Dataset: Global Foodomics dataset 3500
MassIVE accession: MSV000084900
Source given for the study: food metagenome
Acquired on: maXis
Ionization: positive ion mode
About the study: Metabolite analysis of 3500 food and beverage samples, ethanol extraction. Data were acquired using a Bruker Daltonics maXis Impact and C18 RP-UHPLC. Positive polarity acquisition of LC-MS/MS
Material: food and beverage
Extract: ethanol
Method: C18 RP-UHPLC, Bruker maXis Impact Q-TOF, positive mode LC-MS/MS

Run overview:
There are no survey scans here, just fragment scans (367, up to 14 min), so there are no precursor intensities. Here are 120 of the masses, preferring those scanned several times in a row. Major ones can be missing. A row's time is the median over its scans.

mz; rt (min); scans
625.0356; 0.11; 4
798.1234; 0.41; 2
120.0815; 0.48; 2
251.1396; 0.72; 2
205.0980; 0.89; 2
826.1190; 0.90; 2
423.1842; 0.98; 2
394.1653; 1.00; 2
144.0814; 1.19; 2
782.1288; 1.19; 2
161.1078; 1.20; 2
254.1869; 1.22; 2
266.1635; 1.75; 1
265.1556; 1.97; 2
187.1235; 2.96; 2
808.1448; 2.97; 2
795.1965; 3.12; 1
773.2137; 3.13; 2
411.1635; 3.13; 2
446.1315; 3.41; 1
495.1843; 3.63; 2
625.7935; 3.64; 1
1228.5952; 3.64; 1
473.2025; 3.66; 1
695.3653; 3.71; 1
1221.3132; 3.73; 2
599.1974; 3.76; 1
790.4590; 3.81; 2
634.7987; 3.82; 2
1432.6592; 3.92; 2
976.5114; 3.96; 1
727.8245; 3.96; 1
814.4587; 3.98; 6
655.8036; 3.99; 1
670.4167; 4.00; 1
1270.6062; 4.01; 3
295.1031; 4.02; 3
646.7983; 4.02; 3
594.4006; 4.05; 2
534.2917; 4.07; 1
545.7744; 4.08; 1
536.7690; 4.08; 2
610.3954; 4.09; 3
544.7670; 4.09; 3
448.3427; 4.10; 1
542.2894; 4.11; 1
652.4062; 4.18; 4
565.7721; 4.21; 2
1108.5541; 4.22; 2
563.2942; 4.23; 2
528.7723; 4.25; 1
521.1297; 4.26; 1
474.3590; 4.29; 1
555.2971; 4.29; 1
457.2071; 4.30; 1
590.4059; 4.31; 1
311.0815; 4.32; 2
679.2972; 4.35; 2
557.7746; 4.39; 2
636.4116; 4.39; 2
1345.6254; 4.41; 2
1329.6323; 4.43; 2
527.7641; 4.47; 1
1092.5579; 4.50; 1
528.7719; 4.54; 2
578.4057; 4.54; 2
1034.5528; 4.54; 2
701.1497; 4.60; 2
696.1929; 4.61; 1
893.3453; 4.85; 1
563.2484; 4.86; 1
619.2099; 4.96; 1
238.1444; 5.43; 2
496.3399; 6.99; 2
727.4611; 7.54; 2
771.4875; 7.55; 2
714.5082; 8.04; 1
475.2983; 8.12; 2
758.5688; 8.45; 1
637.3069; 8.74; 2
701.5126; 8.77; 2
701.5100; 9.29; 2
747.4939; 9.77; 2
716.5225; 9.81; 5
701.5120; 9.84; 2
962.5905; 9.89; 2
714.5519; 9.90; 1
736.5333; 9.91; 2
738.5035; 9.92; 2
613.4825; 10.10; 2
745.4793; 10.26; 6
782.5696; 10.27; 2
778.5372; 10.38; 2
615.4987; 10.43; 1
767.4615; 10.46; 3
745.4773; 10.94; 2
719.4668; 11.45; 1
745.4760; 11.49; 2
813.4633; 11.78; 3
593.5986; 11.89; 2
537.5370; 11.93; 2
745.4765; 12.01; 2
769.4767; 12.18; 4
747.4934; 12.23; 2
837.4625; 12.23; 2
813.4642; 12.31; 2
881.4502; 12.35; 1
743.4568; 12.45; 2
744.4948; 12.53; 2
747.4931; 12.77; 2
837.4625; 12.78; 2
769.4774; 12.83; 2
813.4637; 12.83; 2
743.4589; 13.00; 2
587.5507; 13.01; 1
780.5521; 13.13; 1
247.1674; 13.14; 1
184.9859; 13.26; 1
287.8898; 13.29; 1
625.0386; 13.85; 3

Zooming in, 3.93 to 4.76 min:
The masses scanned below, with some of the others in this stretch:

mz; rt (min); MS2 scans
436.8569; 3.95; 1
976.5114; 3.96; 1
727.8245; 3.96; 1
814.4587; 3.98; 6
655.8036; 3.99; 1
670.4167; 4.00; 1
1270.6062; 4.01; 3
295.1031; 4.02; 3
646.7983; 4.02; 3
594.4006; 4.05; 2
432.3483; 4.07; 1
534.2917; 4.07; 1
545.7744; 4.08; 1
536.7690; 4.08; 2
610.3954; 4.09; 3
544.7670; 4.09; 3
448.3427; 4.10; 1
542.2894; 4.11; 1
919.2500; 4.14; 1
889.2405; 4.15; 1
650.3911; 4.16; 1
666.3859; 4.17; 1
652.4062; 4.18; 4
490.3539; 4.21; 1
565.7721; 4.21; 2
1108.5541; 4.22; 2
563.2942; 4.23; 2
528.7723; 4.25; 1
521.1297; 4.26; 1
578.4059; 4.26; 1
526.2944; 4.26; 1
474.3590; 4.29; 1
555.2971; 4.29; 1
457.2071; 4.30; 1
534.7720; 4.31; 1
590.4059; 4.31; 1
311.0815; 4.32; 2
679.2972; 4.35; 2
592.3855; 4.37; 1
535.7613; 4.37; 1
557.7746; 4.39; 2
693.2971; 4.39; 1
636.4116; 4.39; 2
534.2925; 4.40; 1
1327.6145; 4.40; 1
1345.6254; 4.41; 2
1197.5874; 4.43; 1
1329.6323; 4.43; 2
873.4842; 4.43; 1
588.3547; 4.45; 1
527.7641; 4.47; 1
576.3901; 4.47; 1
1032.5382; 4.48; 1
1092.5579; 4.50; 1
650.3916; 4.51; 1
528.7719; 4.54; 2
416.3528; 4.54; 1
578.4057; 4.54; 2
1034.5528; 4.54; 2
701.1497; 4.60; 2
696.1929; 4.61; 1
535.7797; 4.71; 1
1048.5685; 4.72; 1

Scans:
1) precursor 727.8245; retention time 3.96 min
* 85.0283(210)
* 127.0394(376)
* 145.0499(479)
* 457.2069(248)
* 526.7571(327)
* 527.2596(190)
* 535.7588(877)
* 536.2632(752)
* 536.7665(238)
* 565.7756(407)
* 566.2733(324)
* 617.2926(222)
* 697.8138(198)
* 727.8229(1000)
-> Precursor loses CH2O to 697.8138. Low-mass fragments fit 85.0283 C4H5O2+.

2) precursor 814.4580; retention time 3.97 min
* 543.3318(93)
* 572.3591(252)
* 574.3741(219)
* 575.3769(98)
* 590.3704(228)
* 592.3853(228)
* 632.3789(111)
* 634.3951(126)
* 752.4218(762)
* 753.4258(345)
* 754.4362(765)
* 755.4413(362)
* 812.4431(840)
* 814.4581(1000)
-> Precursor loses C2H4O2 to 754.4362, C6H12O6 to 634.3951.

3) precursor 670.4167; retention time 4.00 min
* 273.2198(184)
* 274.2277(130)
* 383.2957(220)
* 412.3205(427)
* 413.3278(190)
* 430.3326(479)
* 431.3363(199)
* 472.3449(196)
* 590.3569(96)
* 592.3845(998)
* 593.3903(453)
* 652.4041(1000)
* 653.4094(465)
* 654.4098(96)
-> Tentative composition C35H60NO11+. This ion alone may not settle the call.
Assigned peaks:
590.3569 C29H52NO11+ (C6H8 lost)
472.3449 C29H46NO4+
430.3326 C27H44NO3+
413.3278 C24H45O5+
383.2957 C26H39O2+

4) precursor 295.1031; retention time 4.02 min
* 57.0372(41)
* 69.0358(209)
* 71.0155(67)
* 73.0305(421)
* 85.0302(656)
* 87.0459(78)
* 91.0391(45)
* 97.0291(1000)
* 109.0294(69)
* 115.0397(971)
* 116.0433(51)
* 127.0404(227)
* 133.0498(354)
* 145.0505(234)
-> The ion is C11H19O9+. A better scan would help confirm this.
Candidates for C11H20O10 [M+H-H2O]+, with the chance of each:
Vicianose, OC1COC(OCC2OC(O)C(O)C(O)C2O)C(O)C1O (4%)
beta-Gal-(1->3)-Ara, OCC1OC(OC2C(O)COC(O)C2O)C(O)C(O)C1O (3%)
Glcp-(1<->1)-Xylp, OCC1OC(OC2OCC(O)C(O)C2O)C(O)C(O)C1O (3%)
something else (90%)
Assigned peaks:
145.0505 C6H9O4+
133.0498 C5H9O4+
127.0404 C6H7O3+
115.0397 C5H7O3+
109.0294 C6H5O2+
97.0291 C5H5O2+
91.0391 C3H7O3+

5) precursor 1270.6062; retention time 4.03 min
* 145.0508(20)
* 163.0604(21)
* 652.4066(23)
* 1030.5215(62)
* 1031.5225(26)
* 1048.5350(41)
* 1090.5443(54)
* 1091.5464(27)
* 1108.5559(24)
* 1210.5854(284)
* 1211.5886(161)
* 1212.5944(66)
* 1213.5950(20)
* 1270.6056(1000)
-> Ion C58H96NO29+, likely [M+H]+ of C58H95NO29; structure open. Likely class: Steroids and steroid derivatives.
Candidates for C58H95NO29 [M+H]+, with the chance of each:
Esculeoside A, CC(=O)OC1CC(COC2OC(CO)C(O)C(O)C2O)CNC12OC1CC3C4CCC5CC(OC6OC(CO)C(OC7OC(CO)C(O)C(OC8OCC(O)C(O)C8O)C7OC7OC(CO)C(O)C(O)C7O)C(O)C6O)CCC5(C)C4CCC3(C)C1C2C (47%)
CC(=O)OC1C(OC2OC(CO)C(O)C(O)C2O)C(C)CNC12OC1CC3C4CCC5CC(OC6OC(CO)C(OC7OC(CO)C(O)C(OC8OCC(O)C(O)C8O)C7OC7OC(CO)C(O)C(O)C7O)C(O)C6O)CCC5(C)C4CCC3(C)C1C2C (9%)
CC(=O)OC1CC(COC2OC(CO)C(O)C(O)C2O)CNC12OC1CC3C4CCC5CC(OC6OC(CO)C(OC7OC(CO)C(OC8OCC(O)C(O)C8O)C(O)C7OC7OC(CO)C(O)C(O)C7O)C(O)C6O)CCC5(C)C4CCC3(C)C1C2C (9%)
CC(=O)OC1CC(COC2OC(CO)C(O)C(O)C2O)CNC12OC1CC3C4CCC5CC(OC6OC(CO)C(OC7OC(CO)C(O)C(O)C7OC7OC(CO)C(O)C(OC8OCC(O)C(O)C8O)C7O)C(O)C6O)CCC5(C)C4CCC3(C)C1C2C (6%)
something else (29%)
Assigned peaks:
1270.6056 precursor
1210.5854 C56H92NO27+ (C2H4O2 lost)
1108.5559 C52H86NO24+
1090.5443 C52H84NO23+
1048.5350 C50H82NO22+
1030.5215 C50H80NO21+
163.0604 C6H11O5+
145.0508 C6H9O4+

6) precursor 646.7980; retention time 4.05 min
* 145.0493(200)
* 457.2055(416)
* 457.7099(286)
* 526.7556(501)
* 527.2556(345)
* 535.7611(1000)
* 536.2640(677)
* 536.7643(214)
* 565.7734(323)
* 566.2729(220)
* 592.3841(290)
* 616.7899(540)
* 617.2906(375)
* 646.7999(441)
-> Precursor loses CH2O to 616.7899.

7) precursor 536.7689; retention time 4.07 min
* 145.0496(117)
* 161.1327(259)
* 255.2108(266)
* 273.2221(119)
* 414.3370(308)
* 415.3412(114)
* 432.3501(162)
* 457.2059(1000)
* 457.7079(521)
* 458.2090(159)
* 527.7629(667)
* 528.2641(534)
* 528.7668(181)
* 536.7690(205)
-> Low-mass fragments fit 161.1327 C12H17+.

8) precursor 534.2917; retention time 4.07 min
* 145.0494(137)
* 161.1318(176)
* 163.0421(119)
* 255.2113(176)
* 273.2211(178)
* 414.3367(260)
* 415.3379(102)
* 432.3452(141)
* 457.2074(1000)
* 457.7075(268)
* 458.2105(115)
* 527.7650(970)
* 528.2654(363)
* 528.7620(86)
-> No annotation.

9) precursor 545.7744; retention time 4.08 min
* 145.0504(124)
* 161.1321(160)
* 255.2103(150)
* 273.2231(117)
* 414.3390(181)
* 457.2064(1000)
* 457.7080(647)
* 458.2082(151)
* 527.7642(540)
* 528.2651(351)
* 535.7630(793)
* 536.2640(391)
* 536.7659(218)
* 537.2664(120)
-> Precursor loses H2O to 527.7642.

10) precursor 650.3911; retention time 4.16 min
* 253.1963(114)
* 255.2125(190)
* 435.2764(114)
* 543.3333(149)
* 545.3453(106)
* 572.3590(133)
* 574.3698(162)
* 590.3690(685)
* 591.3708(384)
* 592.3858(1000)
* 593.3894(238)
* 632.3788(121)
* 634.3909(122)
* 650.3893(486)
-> Precursor loses H2O to 632.3788, C2H4O2 to 590.3690.

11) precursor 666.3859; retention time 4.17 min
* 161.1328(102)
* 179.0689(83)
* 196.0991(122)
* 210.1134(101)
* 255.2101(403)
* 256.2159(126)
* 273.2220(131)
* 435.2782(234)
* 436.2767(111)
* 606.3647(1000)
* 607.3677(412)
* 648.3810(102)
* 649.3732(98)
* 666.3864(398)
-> Tentative composition C35H56NO11+.
Candidates for C35H55NO11 [M+H]+, with the chance of each:
CC(=O)OC1CC(C(=O)O)CNC12OC1CC3C4CCC5CC(OC6OC(CO)C(O)C(O)C6O)CCC5(C)C4CCC3(C)C1C2C (in silico) (11%)
something else (89%)
Assigned peaks:
666.3864 precursor
606.3647 C33H52NO9+ (C2H4O2 lost)
435.2782 C25H39O6+
273.2220 C19H29O+
210.1134 C11H16NO3+
161.1328 C12H17+

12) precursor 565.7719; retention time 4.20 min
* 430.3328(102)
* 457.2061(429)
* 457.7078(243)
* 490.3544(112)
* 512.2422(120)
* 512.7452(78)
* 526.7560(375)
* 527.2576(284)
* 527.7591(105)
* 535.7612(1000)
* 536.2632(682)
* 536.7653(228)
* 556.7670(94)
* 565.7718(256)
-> Precursor loses CH2O to 535.7612.

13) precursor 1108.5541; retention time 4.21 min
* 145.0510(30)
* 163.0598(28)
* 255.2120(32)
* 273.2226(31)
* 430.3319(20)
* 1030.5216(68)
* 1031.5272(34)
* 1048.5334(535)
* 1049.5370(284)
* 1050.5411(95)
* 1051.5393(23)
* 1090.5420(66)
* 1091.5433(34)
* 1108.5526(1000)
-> Tentatively CC(=O)OC1C(C)CNC2C(C)C3C(CC4C5CCC6CC(OC7OC(CO)C(OC8OC(CO)C(O)C(OC9OCC(O)C(O)C9O)C8OC8OC(CO)C(O)C(O)C8O)C(O)C7O)CCC6(C)C5CCC43C)OC21O or a related isomer (C52H85NO24, [M+H]+). Likely class: Steroids and steroid derivatives. A better scan would help confirm this.
Candidates for C52H85NO24 [M+H]+, with the chance of each:
CC(=O)OC1C(C)CNC2C(C)C3C(CC4C5CCC6CC(OC7OC(CO)C(OC8OC(CO)C(O)C(OC9OCC(O)C(O)C9O)C8OC8OC(CO)C(O)C(O)C8O)C(O)C7O)CCC6(C)C5CCC43C)OC21O (14%)
CC(=O)OC1CC(CO)CNC12OC1CC3C4CCC5CC(OC6OC(CO)C(OC7OC(CO)C(O)C(OC8OCC(O)C(O)C8O)C7OC7OC(CO)C(O)C(O)C7O)C(O)C6O)CCC5(C)C4CCC3(C)C1C2C (in silico) (4%)
something else (82%)
Assigned peaks:
1108.5526 precursor
1090.5420 C52H84NO23+ (H2O lost)
1048.5334 C50H82NO22+ (C2H4O2 lost)
1030.5216 C50H80NO21+ (C2H6O3 lost)
273.2226 C19H29O+
255.2120 C19H27+
163.0598 C6H11O5+
145.0510 C6H9O4+

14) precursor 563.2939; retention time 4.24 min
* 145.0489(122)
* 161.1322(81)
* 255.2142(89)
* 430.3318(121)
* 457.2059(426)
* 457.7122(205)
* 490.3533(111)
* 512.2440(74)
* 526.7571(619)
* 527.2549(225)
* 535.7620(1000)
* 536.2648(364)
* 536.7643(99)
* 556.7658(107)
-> Low-mass fragments fit 161.1322 C12H17+.

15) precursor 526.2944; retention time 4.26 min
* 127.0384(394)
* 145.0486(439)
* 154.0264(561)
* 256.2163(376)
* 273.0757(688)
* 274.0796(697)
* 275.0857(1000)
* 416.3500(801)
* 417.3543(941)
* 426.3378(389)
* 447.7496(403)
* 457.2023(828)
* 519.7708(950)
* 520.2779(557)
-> Tentative composition C29H40N3O6+. A better scan would help confirm this.

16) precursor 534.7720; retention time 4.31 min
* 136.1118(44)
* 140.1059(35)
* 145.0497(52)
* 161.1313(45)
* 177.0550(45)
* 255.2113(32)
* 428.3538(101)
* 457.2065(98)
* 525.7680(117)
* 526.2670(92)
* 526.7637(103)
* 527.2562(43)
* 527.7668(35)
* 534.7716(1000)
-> Low-mass fragments fit 136.1118 C9H14N+.

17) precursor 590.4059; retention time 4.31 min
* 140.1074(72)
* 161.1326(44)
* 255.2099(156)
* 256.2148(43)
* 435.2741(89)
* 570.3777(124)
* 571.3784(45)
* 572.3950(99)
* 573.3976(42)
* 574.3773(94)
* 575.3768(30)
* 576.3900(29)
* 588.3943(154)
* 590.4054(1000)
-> Tentative composition C34H56NO7+. A better scan would help confirm this.

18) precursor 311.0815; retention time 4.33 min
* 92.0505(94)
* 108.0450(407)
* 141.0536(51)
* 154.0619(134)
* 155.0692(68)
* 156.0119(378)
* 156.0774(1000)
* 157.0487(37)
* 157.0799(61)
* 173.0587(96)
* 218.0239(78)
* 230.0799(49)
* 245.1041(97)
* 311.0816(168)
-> Likely Sulfadimethoxine, COc1cc(NS(=O)(=O)c2ccc(N)cc2)nc(OC)n1 (C12H14N4O4S, [M+H]+). Likely class: Benzene and substituted derivatives.
Candidates for C12H14N4O4S [M+H]+, with the chance of each:
Sulfadimethoxine, COc1cc(NS(=O)(=O)c2ccc(N)cc2)nc(OC)n1 (79%)
sulphamoprine, COc1cc(OC)nc(NS(=O)(=O)c2ccc(N)cc2)n1 (9%)
Sulfadoxine, COc1ncnc(NS(=O)(=O)c2ccc(N)cc2)c1OC (5%)
something else (7%)
Assigned peaks:
311.0816 precursor
245.1041 C12H13N4O2+ (H2O2S lost)
218.0239 C6H8N3O4S+ (C6H7N lost)
156.0774 C6H10N3O2+
156.0119 C6H6NO2S+
154.0619 C6H8N3O2+
108.0450 C6H6NO+
92.0505 C6H6N+

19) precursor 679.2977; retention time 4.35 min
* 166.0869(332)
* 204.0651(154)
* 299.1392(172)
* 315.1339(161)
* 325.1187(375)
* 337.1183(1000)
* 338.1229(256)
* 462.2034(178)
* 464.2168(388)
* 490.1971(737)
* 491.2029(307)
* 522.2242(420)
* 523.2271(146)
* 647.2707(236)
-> [M+H]+ of C35H42N4O10; best candidate, uncertain: Hv-NCC-1, COC(=O)C1C(=O)c2c([nH]c(Cc3[nH]c(C=O)c(C)c3CCO)c2C)C1c1[nH]c(CC2NC(=O)C(C(O)CO)=C2C)c(C)c1CCC(=O)O. Likely class: Tetrapyrroles and derivatives.
Candidates for C35H42N4O10 [M+H]+, with the chance of each:
Hv-NCC-1, COC(=O)C1C(=O)c2c([nH]c(Cc3[nH]c(C=O)c(C)c3CCO)c2C)C1c1[nH]c(CC2NC(=O)C(C(O)CO)=C2C)c(C)c1CCC(=O)O (69%)
something else (31%)
Assigned peaks:
647.2707 C34H39N4O9+ (CH4O lost)
522.2242 C28H32N3O7+
464.2168 C23H32N2O8+•
462.2034 C26H28N3O5+
337.1183 C19H17N2O4+
325.1187 C18H17N2O4+
315.1339 C17H19N2O4+
299.1392 C17H19N2O3+
204.0651 C9H8N4O2+•
166.0869 C9H12NO2+

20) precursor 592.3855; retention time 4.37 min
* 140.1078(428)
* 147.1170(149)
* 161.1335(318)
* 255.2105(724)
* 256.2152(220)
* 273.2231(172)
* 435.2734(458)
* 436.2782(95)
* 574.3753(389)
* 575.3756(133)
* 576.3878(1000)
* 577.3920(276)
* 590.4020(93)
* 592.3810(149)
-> Ion C33H54NO8+, likely [M+H]+ of C33H53NO8; structure open. Likely class: Steroids and steroid derivatives.
Assigned peaks:
592.3810 precursor
574.3753 C33H52NO7+ (H2O lost)
435.2734 C25H39O6+
273.2231 C19H29O+
255.2105 C19H27+
161.1335 C12H17+
147.1170 C11H15+
140.1078 C8H14NO+

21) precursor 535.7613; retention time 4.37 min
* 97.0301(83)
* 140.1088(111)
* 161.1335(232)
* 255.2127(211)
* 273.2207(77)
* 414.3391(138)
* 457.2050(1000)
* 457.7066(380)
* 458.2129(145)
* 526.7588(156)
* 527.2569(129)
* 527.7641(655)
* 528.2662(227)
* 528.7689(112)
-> Low-mass fragments fit 161.1335 C12H17+.

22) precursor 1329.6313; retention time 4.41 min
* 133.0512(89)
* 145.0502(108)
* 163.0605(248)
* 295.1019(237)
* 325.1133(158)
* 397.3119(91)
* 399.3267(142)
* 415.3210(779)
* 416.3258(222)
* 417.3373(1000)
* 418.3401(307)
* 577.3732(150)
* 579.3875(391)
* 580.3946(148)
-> Tentative composition C61H101O31+.
Assigned peaks:
417.3373 C27H45O3+
415.3210 C27H43O3+
399.3267 C27H43O2+
397.3119 C27H41O2+
325.1133 C12H21O10+
295.1019 C11H19O9+
163.0605 C6H11O5+
145.0502 C6H9O4+

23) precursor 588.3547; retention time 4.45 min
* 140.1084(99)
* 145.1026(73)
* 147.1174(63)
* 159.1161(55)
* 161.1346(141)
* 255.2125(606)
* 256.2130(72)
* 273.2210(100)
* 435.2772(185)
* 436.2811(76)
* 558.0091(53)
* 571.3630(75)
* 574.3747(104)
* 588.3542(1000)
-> Low-mass fragments fit 147.1174 C11H15+, 145.1026 C11H13+, 140.1084 C8H14NO+.

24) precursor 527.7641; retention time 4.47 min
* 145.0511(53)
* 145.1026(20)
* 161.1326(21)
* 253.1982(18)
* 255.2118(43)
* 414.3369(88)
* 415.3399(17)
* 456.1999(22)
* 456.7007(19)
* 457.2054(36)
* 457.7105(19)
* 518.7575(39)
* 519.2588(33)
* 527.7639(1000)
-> Low-mass fragments fit 161.1326 C12H17+, 145.1026 C11H13+.

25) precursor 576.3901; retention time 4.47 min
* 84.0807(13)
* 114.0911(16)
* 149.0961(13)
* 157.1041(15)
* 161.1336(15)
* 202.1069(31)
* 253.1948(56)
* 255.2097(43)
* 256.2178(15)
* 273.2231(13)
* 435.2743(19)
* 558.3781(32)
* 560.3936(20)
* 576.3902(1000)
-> Tentatively 3beta-{O-glucopyranosyloxy}-22alphaN-spirosol-5-ene, CC1CCC2(NC1)OC1CC3C4CC=C5CC(OC6OC(CO)C(O)C(O)C6O)CCC5(C)C4CCC3(C)C1C2C or a related isomer (C33H53NO7, [M+H]+). Likely class: Steroids and steroid derivatives.
Assigned peaks:
576.3902 precursor
558.3781 C33H52NO6+ (H2O lost)
435.2743 C25H39O6+
273.2231 C19H29O+
253.1948 C19H25+
161.1336 C12H17+
149.0961 C10H13O+
114.0911 C6H12NO+
84.0807 C5H10N+

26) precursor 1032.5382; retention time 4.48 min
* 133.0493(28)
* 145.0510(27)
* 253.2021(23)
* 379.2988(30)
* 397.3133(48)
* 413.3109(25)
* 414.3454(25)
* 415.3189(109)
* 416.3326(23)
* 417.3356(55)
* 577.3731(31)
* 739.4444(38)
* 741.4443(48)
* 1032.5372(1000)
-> Tentative composition C50H82NO21+. Likely class: Steroids and steroid derivatives. A better scan would help confirm this.
Assigned peaks:
1032.5372 precursor
741.4443 C39H65O13+
577.3731 C33H53O8+
417.3356 C27H45O3+
416.3326 C30H42N+
413.3109 C30H39N+•
397.3133 C27H41O2+
145.0510 C6H9O4+
133.0493 C5H9O4+

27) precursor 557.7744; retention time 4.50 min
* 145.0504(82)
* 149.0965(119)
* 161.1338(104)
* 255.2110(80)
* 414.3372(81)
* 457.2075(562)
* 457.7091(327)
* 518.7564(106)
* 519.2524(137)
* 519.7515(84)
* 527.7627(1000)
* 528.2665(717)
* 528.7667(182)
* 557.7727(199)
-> Precursor loses CH2O to 527.7627. Low-mass fragments fit 161.1338 C12H17+.

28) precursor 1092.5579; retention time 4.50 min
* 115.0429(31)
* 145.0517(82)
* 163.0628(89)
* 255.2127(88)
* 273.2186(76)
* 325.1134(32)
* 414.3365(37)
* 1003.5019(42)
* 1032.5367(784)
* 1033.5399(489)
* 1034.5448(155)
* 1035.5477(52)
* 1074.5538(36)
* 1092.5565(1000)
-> Tentative composition C52H86NO23+.
Candidates for C52H85NO23 [M+H]+, with the chance of each:
CC(=O)OC1CC(C)CNC12OC1CC3C4CCC5CC(OC6OC(CO)C(OC7OC(CO)C(O)C(OC8OCC(O)C(O)C8O)C7OC7OC(CO)C(O)C(O)C7O)C(O)C6O)CCC5(C)C4CCC3(C)C1C2C (40%)
something else (60%)
Assigned peaks:
1092.5565 precursor
1074.5538 C52H84NO22+ (H2O lost)
1032.5367 C50H82NO21+ (C2H4O2 lost)
414.3365 C27H44NO2+
325.1134 C12H21O10+
255.2127 C19H27+
163.0628 C9H9NO2+•

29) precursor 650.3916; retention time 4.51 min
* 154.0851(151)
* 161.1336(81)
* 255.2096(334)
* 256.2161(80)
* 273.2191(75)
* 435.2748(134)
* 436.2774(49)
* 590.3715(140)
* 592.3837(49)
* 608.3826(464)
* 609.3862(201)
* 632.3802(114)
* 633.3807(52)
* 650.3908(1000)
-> Tentative composition C35H56NO10+.
Assigned peaks:
650.3908 precursor
632.3802 C35H54NO9+ (H2O lost)
608.3826 C33H54NO9+ (C2H2O lost)
592.3837 C33H54NO8+ (C2H2O2 lost)
590.3715 C33H52NO8+ (C2H4O2 lost)
435.2748 C25H39O6+
161.1336 C12H17+

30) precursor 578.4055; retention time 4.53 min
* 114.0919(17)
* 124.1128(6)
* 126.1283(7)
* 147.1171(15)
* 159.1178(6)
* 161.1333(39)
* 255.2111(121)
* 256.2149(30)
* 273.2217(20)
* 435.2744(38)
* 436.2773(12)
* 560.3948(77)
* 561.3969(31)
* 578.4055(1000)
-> [M+H]+ of C33H55NO7; probably CC1CCC2(NC1)OC1CC3C4CCC5CC(OC6OC(CO)C(O)C(O)C6O)CCC5(C)C4CCC3(C)C1C2C or a near isomer. Likely class: Steroids and steroid derivatives.
Assigned peaks:
578.4055 precursor
560.3948 C33H54NO6+ (H2O lost)
435.2744 C25H39O6+
273.2217 C19H29O+
255.2111 C19H27+
161.1333 C12H17+
159.1178 C12H15+
147.1171 C11H15+
126.1283 C8H16N+
124.1128 C8H14N+
114.0919 C6H12NO+

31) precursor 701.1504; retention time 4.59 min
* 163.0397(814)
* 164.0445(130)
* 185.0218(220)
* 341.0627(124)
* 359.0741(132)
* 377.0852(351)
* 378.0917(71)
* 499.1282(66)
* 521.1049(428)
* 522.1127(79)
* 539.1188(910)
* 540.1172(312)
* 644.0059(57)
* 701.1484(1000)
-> [M+Na]+ of C34H30O15; best candidate, uncertain: 3,4,5-tricaffeoylquinic acid, O=C(C=Cc1ccc(O)c(O)c1)OC1CC(O)(C(=O)O)CC(OC(=O)C=Cc2ccc(O)c(O)c2)C1OC(=O)C=Cc1ccc(O)c(O)c1. Likely class: Organooxygen compounds.
Candidates for C34H30O15 [M+Na]+, with the chance of each:
3,4,5-tricaffeoylquinic acid, O=C(C=Cc1ccc(O)c(O)c1)OC1CC(O)(C(=O)O)CC(OC(=O)C=Cc2ccc(O)c(O)c2)C1OC(=O)C=Cc1ccc(O)c(O)c1 (52%)
1,3,5-Tricaffeoylquinic acid, O=C(C=Cc1ccc(O)c(O)c1)OC1CC(OC(=O)C=Cc2ccc(O)c(O)c2)(C(=O)O)CC(OC(=O)C=Cc2ccc(O)c(O)c2)C1O (11%)
O=C(C=Cc1ccc(O)c(O)c1)OC1CC(OC(=O)C=Cc2ccc(O)c(O)c2)(C(=O)O)CC(O)C1OC(=O)C=Cc1ccc(O)c(O)c1 (5%)
O=C(C=Cc1ccc(O)c(O)c1)OC1CCC(O)(C(=O)O)C(OC(=O)C=Cc2ccc(O)c(O)c2)C1OC(=O)C=Cc1ccc(O)c(O)c1 (5%)
something else (27%)
Assigned peaks:
701.1484 precursor
521.1049 C25H22NaO11+
499.1282 C25H23O11+
377.0852 C16H18NaO9+
359.0741 C16H16NaO8+
185.0218 C9H6NaO3+
163.0397 C9H7O3+

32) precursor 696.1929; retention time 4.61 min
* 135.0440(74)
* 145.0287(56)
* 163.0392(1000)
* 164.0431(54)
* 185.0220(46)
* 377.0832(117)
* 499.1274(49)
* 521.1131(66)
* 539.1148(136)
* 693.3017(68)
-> Appears at about the same time as scan 31, and the two masses fit one molecule, C34H30O15, as [M+Na]+ there and [M+NH4]+ here. [M+NH4]+ of C34H30O15; probably 3,4,5-tricaffeoylquinic acid, O=C(C=Cc1ccc(O)c(O)c1)OC1CC(O)(C(=O)O)CC(OC(=O)C=Cc2ccc(O)c(O)c2)C1OC(=O)C=Cc1ccc(O)c(O)c1 or a near isomer. Likely class: Organooxygen compounds.
Candidates for C34H30O15 [M+NH4]+, with the chance of each:
3,4,5-tricaffeoylquinic acid, O=C(C=Cc1ccc(O)c(O)c1)OC1CC(O)(C(=O)O)CC(OC(=O)C=Cc2ccc(O)c(O)c2)C1OC(=O)C=Cc1ccc(O)c(O)c1 (24%)
1,3,5-Tricaffeoylquinic acid, O=C(C=Cc1ccc(O)c(O)c1)OC1CC(OC(=O)C=Cc2ccc(O)c(O)c2)(C(=O)O)CC(OC(=O)C=Cc2ccc(O)c(O)c2)C1O (14%)
O=C(C=Cc1ccc(O)c(O)c1)OC1CCC(O)(C(=O)O)C(OC(=O)C=Cc2ccc(O)c(O)c2)C1OC(=O)C=Cc1ccc(O)c(O)c1 (12%)
O=C(C=Cc1ccc(O)c(O)c1)OC1CC(O)(C(=O)O)CC(OC(=O)C=Cc2ccc(O)c(O)c2)C1C(=O)OC=Cc1ccc(O)c(O)c1 (10%)
O=C(C=Cc1ccc(O)c(O)c1)OC1CC(OC(=O)C=Cc2ccc(O)c(O)c2)(C(=O)O)CC(O)C1OC(=O)C=Cc1ccc(O)c(O)c1 (4%)
something else (36%)
Assigned peaks:
499.1274 C25H23O11+
377.0832 C25H13O4+
163.0392 C9H7O3+
145.0287 C9H5O2+
135.0440 C8H7O2+

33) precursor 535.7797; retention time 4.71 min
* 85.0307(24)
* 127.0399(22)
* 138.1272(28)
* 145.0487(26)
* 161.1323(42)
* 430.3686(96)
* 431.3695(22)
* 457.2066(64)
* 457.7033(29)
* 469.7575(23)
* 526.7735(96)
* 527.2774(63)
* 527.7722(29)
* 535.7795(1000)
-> Low-mass fragments fit 161.1323 C12H17+, 127.0399 C6H7O3+.

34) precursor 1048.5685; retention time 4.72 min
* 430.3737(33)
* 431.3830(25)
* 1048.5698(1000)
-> Tentative composition C51H86NO21+. A better scan would help confirm this.

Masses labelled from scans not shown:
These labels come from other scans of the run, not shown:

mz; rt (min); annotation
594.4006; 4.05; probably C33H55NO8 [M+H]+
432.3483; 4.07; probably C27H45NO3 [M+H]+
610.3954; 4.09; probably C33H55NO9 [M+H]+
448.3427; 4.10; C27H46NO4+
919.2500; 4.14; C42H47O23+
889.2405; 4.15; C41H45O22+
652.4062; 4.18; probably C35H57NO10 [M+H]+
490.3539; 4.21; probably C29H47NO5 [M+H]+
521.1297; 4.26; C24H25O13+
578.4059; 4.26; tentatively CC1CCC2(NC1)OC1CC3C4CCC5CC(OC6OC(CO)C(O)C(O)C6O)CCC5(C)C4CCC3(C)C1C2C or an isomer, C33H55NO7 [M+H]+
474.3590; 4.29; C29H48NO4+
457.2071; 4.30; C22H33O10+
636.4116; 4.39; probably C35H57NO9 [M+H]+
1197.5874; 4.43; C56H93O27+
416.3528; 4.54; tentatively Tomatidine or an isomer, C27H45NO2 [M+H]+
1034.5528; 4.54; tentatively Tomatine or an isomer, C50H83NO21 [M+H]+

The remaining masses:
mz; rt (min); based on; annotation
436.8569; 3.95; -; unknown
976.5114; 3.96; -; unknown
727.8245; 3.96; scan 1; unknown
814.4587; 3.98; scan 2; unknown
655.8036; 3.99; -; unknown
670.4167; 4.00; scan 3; tentatively C35H60NO11+
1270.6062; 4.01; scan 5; probably C58H95NO29 [M+H]+
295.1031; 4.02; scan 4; probably C11H19O9+
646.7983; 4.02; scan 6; unknown
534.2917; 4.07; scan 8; unknown
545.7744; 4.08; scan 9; unknown
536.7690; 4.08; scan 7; unknown
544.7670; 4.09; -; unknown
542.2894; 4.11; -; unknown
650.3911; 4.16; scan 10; unknown
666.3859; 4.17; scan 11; tentatively C35H56NO11+
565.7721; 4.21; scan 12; unknown
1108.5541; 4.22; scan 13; tentatively CC(=O)OC1C(C)CNC2C(C)C3C(CC4C5CCC6CC(OC7OC(CO)C(OC8OC(CO)C(O)C(OC9OCC(O)C(O)C9O)C8OC8OC(CO)C(O)C(O)C8O)C(O)C7O)CCC6(C)C5CCC43C)OC21O or an isomer, C52H85NO24 [M+H]+
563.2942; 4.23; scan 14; unknown
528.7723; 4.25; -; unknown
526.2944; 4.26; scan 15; tentatively C29H40N3O6+
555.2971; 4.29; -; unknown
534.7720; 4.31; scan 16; unknown
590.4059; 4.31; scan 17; tentatively C34H56NO7+
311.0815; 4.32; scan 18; likely Sulfadimethoxine, C12H14N4O4S [M+H]+, often an added standard
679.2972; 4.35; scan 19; tentatively Hv-NCC-1, C35H42N4O10 [M+H]+
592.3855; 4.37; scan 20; probably C33H53NO8 [M+H]+
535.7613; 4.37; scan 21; unknown
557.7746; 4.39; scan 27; unknown
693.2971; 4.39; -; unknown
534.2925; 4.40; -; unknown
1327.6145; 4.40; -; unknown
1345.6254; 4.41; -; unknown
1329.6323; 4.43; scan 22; tentatively C61H101O31+
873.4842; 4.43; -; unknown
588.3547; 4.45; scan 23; unknown
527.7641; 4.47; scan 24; unknown
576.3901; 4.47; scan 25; tentatively 3beta-{O-glucopyranosyloxy}-22alphaN-spirosol-5-ene or an isomer, C33H53NO7 [M+H]+
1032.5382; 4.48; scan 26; tentatively C50H82NO21+
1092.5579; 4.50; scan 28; tentatively C52H86NO23+
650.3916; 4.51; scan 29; tentatively C35H56NO10+
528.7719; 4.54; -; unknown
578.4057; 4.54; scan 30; likely CC1CCC2(NC1)OC1CC3C4CCC5CC(OC6OC(CO)C(O)C(O)C6O)CCC5(C)C4CCC3(C)C1C2C or an isomer, C33H55NO7 [M+H]+
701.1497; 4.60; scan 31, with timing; probably [M+Na]+ of the molecule that gives 696.1929 (likely 3,4,5-tricaffeoylquinic acid or an isomer)
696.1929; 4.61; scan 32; likely 3,4,5-tricaffeoylquinic acid or an isomer, C34H30O15 [M+NH4]+
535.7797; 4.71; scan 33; unknown
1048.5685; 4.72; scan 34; tentatively C51H86NO21+

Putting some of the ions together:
- At 4.61 min, 2 masses probably come from one molecule, likely 3,4,5-tricaffeoylquinic acid or an isomer (C34H30O15): 696.1929 [M+NH4]+ and 701.1497 [M+Na]+.